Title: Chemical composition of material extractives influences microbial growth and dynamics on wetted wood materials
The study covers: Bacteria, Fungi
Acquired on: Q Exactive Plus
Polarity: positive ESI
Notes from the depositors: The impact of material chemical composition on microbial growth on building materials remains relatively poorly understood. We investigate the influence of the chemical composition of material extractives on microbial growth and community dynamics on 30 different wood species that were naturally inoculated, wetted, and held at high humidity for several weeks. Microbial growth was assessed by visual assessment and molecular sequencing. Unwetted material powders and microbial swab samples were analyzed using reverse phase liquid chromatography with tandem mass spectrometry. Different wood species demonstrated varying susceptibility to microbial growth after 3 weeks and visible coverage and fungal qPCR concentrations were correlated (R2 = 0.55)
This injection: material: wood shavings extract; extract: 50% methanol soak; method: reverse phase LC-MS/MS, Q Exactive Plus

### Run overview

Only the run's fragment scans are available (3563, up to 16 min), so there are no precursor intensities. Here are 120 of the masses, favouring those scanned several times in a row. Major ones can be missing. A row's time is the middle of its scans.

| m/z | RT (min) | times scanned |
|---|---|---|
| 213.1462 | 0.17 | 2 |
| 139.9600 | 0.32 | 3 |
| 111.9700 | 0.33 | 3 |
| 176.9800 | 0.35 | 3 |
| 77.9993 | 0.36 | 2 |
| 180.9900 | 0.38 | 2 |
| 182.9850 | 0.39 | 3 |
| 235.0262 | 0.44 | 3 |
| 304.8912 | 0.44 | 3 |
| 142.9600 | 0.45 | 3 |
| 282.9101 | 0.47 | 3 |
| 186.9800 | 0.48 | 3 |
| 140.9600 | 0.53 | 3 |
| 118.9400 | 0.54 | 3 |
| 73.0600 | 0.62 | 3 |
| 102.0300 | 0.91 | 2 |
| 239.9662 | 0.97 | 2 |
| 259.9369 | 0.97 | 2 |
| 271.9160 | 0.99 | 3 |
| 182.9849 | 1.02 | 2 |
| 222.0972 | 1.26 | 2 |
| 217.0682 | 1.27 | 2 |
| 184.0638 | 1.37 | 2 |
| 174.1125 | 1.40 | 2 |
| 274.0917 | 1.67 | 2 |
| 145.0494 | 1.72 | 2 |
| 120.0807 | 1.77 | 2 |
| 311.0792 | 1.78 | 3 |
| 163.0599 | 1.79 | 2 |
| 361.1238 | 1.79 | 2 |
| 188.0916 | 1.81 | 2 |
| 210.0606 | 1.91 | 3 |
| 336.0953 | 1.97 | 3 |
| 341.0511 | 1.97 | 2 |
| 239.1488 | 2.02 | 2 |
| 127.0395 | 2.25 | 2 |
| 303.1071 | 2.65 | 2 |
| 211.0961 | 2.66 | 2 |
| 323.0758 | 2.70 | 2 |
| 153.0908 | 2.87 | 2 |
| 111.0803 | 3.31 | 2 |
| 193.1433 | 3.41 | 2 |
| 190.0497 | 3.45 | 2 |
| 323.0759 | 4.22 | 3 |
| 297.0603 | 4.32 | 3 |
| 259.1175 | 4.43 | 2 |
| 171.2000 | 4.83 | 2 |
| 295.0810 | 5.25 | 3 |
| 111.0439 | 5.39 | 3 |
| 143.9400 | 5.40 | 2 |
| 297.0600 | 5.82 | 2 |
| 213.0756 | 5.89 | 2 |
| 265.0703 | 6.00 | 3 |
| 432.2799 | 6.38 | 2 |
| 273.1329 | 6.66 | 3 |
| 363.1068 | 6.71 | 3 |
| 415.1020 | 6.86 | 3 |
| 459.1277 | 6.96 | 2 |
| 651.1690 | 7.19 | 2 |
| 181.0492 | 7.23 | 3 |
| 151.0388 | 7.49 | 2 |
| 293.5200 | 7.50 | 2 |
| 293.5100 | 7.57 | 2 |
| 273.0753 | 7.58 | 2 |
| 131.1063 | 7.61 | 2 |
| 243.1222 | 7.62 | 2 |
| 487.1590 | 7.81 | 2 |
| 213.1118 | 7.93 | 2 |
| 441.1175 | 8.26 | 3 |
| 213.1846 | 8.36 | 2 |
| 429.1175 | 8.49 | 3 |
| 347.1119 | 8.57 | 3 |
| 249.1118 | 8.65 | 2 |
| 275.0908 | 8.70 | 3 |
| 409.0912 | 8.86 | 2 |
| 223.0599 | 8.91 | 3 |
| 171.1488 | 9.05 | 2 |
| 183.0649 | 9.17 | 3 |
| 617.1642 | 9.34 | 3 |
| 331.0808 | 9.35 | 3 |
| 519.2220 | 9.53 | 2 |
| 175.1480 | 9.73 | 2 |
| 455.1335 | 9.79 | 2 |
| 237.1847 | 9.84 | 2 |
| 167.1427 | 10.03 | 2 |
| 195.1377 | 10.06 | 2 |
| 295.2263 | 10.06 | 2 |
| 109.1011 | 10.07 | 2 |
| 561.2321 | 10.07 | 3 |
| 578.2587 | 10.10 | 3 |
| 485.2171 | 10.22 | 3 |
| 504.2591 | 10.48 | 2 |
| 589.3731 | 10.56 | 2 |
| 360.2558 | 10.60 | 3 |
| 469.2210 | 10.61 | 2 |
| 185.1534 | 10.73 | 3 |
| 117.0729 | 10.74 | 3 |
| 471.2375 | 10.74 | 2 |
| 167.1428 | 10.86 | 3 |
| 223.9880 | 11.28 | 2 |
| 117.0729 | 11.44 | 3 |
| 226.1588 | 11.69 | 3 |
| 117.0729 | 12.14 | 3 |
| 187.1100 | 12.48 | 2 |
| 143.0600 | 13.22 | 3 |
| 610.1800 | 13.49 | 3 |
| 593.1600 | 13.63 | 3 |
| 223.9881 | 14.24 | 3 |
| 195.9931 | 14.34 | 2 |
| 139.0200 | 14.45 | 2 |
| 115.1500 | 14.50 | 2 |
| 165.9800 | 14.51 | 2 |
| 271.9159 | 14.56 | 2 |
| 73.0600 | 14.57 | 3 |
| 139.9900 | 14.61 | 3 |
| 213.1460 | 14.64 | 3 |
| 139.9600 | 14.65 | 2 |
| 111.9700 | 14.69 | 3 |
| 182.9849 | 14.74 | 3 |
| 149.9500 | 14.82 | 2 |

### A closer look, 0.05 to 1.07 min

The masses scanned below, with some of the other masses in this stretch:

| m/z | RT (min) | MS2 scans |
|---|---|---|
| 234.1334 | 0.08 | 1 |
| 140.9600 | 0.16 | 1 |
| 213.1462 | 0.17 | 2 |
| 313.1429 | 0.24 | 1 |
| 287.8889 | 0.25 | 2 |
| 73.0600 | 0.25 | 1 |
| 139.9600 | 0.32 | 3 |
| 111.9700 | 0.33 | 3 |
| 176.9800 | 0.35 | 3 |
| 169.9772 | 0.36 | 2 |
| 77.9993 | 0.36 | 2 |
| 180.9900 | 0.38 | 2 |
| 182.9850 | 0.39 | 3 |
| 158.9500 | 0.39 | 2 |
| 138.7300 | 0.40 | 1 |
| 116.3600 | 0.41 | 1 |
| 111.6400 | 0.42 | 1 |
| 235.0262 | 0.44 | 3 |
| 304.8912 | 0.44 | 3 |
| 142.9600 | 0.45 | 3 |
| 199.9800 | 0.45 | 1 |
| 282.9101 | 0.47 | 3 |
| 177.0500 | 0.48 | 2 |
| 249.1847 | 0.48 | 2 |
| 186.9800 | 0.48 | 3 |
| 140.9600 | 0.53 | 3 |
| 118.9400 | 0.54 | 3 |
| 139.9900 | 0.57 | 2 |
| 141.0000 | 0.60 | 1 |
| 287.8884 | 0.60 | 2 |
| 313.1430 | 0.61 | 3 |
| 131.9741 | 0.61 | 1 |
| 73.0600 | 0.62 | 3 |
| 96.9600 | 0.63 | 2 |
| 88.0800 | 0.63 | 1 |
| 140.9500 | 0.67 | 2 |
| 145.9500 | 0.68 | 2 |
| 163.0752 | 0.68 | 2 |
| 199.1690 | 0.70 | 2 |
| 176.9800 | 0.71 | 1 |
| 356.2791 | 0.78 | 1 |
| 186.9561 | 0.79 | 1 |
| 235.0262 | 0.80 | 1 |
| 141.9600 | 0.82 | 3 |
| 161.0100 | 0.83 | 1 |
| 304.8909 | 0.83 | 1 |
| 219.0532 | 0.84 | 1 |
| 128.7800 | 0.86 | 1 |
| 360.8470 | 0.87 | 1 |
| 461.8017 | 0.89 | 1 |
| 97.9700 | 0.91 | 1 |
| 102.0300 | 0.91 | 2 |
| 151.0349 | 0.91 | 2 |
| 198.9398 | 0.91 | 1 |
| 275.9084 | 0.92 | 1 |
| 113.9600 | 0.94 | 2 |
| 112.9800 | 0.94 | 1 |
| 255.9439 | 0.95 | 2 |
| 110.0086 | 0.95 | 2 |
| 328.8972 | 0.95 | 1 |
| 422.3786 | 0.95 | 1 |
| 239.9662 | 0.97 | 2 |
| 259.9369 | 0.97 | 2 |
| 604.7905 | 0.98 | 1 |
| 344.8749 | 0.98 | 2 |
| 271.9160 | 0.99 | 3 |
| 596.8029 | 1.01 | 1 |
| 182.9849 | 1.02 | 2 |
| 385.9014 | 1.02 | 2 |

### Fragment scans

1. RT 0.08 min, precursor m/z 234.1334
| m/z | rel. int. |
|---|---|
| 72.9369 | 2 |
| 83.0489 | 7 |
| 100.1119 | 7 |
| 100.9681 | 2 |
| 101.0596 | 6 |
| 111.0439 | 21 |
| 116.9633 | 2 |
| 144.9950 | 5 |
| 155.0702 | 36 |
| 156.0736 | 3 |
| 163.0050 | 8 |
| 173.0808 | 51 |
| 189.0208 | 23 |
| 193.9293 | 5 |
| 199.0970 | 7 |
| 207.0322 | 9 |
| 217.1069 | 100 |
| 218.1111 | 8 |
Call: Composition C10H20NO5+; not identified further.
Assigned peaks: 83.0489 = C5H7O+; 101.0596 = C5H9O2+; 111.0439 = C6H7O2+; 155.0702 = C8H11O3+; 173.0808 = C8H13O4+; 199.0970 = C10H15O4+; 217.1069 = C10H17O5+

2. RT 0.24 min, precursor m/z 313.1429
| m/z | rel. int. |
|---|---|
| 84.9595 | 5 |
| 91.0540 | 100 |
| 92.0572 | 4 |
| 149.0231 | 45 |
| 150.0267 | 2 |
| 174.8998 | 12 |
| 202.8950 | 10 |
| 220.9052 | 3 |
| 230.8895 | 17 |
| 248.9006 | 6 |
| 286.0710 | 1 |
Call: Benzyl butyl phthalate, CCCCOC(=O)c1ccccc1C(=O)OCc1ccccc1 or a close isomer (C19H20O4, [M+H]+). Likely class: Benzene and substituted derivatives.
Assigned peaks: 91.0540 = C7H7+; 149.0231 = C8H5O3+
Ranked candidates for C19H20O4 [M+H]+: Benzyl butyl phthalate, CCCCOC(=O)c1ccccc1C(=O)OCc1ccccc1 (0.47); not listed (0.53)

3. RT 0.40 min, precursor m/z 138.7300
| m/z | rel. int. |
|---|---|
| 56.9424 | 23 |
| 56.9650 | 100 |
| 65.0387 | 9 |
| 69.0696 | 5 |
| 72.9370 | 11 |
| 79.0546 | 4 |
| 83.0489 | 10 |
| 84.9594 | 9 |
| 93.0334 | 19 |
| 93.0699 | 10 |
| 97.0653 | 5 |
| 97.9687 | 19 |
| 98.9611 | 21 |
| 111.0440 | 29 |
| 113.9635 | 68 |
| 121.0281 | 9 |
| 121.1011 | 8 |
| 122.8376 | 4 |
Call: Not annotated.

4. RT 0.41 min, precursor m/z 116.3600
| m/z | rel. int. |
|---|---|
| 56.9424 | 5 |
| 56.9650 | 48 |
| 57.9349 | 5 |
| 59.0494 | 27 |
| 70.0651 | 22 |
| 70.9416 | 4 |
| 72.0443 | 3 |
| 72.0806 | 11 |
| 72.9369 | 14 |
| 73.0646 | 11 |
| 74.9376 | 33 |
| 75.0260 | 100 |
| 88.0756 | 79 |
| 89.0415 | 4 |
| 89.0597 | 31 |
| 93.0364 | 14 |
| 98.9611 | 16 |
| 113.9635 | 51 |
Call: No annotation.

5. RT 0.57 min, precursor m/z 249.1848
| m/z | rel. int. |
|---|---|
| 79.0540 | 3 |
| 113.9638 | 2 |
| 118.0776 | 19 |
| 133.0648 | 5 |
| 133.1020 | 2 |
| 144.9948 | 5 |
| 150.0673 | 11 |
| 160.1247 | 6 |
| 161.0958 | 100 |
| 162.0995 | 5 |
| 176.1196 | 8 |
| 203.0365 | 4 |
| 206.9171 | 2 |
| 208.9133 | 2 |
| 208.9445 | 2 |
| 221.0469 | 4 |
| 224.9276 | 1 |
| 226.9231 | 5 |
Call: Composition C16H25O2+; not identified further. May be an in-source fragment.
Assigned peaks: 118.0776 = C9H10+•; 133.0648 = C9H9O+; 150.0673 = C9H10O2+•; 161.0958 = C11H13O+

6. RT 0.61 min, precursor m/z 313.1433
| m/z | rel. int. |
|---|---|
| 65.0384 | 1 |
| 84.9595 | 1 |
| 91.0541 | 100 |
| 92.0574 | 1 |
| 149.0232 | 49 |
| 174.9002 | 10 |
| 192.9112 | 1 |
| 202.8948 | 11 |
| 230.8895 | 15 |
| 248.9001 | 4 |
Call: Benzyl butyl phthalate, CCCCOC(=O)c1ccccc1C(=O)OCc1ccccc1 or a close isomer (C19H20O4, [M+H]+). Likely class: Benzene and substituted derivatives.
Assigned peaks: 91.0541 = C7H7+; 149.0232 = C8H5O3+
Ranked candidates for C19H20O4 [M+H]+: Benzyl butyl phthalate, CCCCOC(=O)c1ccccc1C(=O)OCc1ccccc1 (0.47); not listed (0.53)

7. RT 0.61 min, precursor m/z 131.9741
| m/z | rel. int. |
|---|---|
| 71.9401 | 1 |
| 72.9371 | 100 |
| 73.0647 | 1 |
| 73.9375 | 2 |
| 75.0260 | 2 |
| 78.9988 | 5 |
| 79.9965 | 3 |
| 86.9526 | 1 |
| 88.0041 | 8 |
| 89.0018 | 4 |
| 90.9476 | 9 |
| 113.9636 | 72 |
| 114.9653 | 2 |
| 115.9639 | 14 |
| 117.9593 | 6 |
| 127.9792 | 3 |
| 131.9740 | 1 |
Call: Reads as inorganic or metal-containing ion.

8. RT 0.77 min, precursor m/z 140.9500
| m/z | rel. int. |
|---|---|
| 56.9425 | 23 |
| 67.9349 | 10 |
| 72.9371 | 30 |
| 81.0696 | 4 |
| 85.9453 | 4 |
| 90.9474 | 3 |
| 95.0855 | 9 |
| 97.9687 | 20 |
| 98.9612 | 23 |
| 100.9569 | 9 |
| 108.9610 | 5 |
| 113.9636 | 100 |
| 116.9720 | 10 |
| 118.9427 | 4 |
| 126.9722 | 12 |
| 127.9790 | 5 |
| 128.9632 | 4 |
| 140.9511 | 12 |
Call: Reads as inorganic or metal-containing ion.

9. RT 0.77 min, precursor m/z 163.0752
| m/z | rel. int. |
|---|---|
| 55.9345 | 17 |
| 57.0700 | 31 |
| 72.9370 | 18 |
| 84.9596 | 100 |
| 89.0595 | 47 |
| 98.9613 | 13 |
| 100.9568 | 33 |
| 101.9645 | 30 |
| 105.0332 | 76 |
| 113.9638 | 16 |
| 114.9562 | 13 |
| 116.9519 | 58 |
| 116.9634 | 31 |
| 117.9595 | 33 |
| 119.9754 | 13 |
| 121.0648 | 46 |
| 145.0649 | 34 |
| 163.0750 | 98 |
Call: Likely formula C10H10O2 ([M+H]+, ion C10H11O2+). Much of the strong signal is not assigned to this ion.

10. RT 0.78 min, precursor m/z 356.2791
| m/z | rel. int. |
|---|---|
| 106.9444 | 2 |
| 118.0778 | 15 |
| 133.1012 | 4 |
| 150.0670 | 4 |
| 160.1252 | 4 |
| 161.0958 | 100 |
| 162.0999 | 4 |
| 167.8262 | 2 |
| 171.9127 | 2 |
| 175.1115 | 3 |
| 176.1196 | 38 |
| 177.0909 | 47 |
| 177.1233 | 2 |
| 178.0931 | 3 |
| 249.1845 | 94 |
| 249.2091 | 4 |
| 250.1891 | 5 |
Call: Tentatively 1,4-bis(2-tert-butylperoxypropan-2-yl)benzene, CC(C)(C)OOC(C)(C)c1ccc(C(C)(C)OOC(C)(C)C)cc1 (C20H34O4, [M+NH4]+).
Assigned peaks: 118.0778 = C9H10+•; 133.1012 = C10H13+; 161.0958 = C11H13O+; 176.1196 = C12H16O+•; 177.0909 = C11H13O2+
Ranked candidates for C20H34O4 [M+NH4]+: 1,4-bis(2-tert-butylperoxypropan-2-yl)benzene, CC(C)(C)OOC(C)(C)c1ccc(C(C)(C)OOC(C)(C)C)cc1 (0.57); not listed (0.43)

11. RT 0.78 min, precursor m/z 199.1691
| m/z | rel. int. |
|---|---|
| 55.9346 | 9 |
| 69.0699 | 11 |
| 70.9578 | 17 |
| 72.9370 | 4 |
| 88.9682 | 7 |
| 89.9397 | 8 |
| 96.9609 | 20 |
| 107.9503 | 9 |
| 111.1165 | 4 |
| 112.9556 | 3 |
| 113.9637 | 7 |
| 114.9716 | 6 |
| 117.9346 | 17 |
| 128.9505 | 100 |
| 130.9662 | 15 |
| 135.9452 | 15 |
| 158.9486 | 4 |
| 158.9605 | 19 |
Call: Ion formula probably C12H23O2+. Much of the strong signal is not assigned to this ion.

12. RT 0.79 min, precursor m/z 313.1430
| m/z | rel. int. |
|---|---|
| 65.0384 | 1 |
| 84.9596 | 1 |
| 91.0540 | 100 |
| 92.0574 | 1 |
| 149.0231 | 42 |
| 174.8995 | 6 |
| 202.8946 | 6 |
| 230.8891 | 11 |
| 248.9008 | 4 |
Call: Benzyl butyl phthalate, CCCCOC(=O)c1ccccc1C(=O)OCc1ccccc1 or a close isomer (C19H20O4, [M+H]+). Likely class: Benzene and substituted derivatives.
Assigned peaks: 91.0540 = C7H7+; 149.0231 = C8H5O3+
Ranked candidates for C19H20O4 [M+H]+: Benzyl butyl phthalate, CCCCOC(=O)c1ccccc1C(=O)OCc1ccccc1 (0.46); not listed (0.54)

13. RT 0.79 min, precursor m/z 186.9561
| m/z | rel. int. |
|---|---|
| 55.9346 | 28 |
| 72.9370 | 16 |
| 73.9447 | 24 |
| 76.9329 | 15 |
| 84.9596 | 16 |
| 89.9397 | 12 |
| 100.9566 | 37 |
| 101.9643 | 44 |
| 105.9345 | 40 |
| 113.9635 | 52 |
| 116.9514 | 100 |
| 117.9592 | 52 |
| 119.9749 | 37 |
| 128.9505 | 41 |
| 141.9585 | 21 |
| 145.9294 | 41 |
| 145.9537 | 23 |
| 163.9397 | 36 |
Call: Reads as inorganic or metal-containing ion.

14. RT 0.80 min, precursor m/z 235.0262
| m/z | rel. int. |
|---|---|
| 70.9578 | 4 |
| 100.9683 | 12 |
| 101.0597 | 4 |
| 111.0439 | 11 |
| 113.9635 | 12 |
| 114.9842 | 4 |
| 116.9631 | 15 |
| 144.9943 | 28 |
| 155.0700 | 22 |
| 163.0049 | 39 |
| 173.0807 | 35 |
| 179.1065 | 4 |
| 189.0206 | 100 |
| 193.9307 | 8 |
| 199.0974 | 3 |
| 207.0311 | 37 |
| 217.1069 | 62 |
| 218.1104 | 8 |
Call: Reads as iron adduct ion (FeC7H15O5+). A better scan would help confirm this.

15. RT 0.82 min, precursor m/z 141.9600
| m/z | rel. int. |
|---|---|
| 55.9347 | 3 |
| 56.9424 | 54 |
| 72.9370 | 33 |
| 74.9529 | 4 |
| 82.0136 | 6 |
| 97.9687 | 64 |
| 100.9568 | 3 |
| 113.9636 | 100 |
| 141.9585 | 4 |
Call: Reads as inorganic or metal-containing ion.

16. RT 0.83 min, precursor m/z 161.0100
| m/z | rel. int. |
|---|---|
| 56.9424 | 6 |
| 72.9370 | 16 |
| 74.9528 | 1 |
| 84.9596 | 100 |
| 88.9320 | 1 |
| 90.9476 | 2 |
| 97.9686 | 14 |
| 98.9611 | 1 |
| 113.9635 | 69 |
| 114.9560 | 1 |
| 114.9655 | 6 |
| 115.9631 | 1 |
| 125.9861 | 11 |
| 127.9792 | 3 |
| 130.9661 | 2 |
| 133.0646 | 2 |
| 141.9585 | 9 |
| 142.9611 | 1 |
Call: Reads as inorganic or metal-containing ion.

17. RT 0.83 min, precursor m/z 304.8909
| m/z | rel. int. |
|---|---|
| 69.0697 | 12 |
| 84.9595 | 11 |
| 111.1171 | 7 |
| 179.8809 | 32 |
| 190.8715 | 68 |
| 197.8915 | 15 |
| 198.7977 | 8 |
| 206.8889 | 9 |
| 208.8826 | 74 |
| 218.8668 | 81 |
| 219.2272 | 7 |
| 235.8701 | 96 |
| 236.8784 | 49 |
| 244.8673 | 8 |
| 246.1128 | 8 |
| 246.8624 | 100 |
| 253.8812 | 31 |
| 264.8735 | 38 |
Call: Reads as inorganic or metal-containing ion.

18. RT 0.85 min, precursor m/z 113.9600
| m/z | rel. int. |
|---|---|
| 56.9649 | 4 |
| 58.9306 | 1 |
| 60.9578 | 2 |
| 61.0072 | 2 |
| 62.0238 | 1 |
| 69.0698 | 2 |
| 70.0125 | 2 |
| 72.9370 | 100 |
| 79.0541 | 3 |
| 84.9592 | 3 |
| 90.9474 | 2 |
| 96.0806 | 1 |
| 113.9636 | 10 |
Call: Reads as inorganic or metal-containing ion.

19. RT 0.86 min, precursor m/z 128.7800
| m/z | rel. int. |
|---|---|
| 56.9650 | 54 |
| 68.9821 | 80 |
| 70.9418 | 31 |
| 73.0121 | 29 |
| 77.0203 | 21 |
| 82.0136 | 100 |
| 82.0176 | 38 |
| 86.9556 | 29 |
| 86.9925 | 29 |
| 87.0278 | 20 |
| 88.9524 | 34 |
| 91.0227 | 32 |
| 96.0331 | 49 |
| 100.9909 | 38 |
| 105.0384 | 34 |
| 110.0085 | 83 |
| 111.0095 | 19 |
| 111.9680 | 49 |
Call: Not annotated.

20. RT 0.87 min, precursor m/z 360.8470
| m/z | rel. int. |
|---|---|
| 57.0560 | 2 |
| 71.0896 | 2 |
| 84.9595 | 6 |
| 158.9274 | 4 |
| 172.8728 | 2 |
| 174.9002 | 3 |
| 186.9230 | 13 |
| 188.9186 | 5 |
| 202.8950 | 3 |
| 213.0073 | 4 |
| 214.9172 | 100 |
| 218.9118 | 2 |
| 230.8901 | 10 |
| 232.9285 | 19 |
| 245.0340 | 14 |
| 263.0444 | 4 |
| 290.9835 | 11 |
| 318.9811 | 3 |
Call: Reads as inorganic or metal-containing ion.

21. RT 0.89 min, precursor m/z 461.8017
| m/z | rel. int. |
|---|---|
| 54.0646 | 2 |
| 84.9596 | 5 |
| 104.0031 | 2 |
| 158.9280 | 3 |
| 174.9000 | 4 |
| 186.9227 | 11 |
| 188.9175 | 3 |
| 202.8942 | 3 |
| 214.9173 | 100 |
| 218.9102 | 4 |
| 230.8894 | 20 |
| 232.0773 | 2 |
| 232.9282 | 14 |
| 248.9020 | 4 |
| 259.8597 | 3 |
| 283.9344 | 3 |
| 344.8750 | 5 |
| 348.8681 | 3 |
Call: Reads as inorganic or metal-containing ion.

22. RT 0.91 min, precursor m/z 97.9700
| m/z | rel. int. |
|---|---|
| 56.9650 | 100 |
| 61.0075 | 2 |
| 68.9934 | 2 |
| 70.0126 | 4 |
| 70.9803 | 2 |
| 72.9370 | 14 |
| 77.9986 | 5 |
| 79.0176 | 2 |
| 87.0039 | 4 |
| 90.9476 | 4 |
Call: Reads as inorganic or metal-containing ion.

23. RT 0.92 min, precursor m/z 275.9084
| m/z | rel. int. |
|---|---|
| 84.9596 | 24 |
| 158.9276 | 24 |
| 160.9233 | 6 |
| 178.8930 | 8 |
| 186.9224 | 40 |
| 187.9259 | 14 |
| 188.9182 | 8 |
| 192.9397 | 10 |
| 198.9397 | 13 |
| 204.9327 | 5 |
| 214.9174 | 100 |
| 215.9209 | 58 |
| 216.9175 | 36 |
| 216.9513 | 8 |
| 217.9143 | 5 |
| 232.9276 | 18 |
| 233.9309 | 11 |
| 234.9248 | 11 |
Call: Reads as inorganic or metal-containing ion.

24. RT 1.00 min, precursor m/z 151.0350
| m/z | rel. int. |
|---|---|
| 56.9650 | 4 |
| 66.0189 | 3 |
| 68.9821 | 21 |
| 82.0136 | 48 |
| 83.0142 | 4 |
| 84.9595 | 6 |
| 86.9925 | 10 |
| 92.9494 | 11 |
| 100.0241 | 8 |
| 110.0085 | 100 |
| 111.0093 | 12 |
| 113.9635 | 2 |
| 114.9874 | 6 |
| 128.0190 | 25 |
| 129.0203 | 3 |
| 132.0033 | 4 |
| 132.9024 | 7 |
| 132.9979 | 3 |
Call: Formula candidates: C3H7N2O5+ 0.08.

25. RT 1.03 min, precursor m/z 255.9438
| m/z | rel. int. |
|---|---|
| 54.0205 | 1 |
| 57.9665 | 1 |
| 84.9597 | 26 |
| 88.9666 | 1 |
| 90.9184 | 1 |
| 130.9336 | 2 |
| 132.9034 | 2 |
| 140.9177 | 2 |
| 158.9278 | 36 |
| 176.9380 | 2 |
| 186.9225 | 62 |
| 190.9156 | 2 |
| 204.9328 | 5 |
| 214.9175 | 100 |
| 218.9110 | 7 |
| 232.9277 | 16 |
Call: Reads as inorganic or metal-containing ion.

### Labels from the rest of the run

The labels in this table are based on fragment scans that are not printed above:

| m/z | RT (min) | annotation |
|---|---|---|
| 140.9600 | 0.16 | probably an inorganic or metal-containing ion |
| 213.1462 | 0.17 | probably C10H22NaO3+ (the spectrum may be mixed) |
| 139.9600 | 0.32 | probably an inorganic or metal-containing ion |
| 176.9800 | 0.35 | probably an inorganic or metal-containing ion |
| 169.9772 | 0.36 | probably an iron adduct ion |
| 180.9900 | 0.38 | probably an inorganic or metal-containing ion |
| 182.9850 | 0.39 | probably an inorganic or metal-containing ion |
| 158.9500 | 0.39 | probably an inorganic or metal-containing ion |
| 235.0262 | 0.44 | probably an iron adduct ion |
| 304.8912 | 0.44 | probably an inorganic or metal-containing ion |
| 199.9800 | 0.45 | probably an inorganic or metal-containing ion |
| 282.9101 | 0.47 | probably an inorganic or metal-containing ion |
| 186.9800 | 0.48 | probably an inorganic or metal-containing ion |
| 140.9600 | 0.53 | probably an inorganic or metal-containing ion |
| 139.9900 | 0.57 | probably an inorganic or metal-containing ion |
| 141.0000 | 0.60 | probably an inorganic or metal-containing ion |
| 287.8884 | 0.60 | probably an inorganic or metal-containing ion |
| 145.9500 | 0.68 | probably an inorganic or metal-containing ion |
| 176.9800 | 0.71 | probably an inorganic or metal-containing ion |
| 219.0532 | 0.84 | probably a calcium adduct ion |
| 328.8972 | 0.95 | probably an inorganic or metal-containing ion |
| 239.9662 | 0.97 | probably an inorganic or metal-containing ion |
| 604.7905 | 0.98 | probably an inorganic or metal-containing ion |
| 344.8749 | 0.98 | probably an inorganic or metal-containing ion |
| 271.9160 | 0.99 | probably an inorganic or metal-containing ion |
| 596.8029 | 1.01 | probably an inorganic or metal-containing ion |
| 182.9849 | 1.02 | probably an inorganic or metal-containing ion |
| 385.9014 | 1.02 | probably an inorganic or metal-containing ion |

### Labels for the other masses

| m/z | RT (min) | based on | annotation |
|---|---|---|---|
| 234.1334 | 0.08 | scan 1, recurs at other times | C10H20NO5+ (perhaps background, or a peak's tail) |
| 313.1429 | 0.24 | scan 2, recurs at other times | Benzyl butyl phthalate or an isomer, C19H20O4 [M+H]+, usually a lab contaminant (perhaps background, or a peak's tail) |
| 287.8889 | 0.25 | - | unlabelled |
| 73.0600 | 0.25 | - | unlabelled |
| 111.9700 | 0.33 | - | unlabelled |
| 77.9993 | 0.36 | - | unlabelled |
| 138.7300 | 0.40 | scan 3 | unlabelled |
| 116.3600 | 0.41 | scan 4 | unlabelled |
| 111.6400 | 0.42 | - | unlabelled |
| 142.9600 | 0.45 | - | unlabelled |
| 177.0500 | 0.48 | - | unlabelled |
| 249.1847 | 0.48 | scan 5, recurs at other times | C16H25O2+ (perhaps background, or a peak's tail) |
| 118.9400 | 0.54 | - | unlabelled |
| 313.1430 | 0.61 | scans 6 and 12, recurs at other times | Benzyl butyl phthalate or an isomer, C19H20O4 [M+H]+, usually a lab contaminant (perhaps background, or a peak's tail) |
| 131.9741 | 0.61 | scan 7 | probably an inorganic or metal-containing ion |
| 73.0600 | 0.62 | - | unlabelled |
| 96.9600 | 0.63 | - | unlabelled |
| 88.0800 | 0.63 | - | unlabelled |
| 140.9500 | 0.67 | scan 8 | probably an inorganic or metal-containing ion |
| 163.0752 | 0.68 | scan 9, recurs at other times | probably C10H10O2 [M+H]+ (the spectrum may be mixed) (perhaps background, or a peak's tail) |
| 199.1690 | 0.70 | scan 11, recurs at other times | tentatively C12H23O2+ (the spectrum may be mixed) (perhaps background, or a peak's tail) |
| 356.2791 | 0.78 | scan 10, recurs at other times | tentatively 1,4-bis(2-tert-butylperoxypropan-2-yl)benzene, C20H34O4 [M+NH4]+, usually a lab contaminant (perhaps background, or a peak's tail) |
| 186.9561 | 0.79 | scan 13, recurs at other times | probably an inorganic or metal-containing ion (perhaps background, or a peak's tail) |
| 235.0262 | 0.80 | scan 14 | probably an iron adduct ion |
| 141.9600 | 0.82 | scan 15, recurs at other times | probably an inorganic or metal-containing ion (perhaps background, or a peak's tail) |
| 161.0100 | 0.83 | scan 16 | probably an inorganic or metal-containing ion |
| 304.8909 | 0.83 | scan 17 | probably an inorganic or metal-containing ion |
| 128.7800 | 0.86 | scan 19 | unlabelled |
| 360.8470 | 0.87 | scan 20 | probably an inorganic or metal-containing ion |
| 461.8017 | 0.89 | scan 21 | probably an inorganic or metal-containing ion |
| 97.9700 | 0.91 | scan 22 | probably an inorganic or metal-containing ion |
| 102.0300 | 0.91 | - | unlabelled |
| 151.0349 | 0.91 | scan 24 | unlabelled |
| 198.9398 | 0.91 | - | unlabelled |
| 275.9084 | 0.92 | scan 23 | probably an inorganic or metal-containing ion |
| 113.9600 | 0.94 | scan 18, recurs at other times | probably an inorganic or metal-containing ion (perhaps background, or a peak's tail) |
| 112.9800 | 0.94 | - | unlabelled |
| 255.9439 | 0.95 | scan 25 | probably an inorganic or metal-containing ion |
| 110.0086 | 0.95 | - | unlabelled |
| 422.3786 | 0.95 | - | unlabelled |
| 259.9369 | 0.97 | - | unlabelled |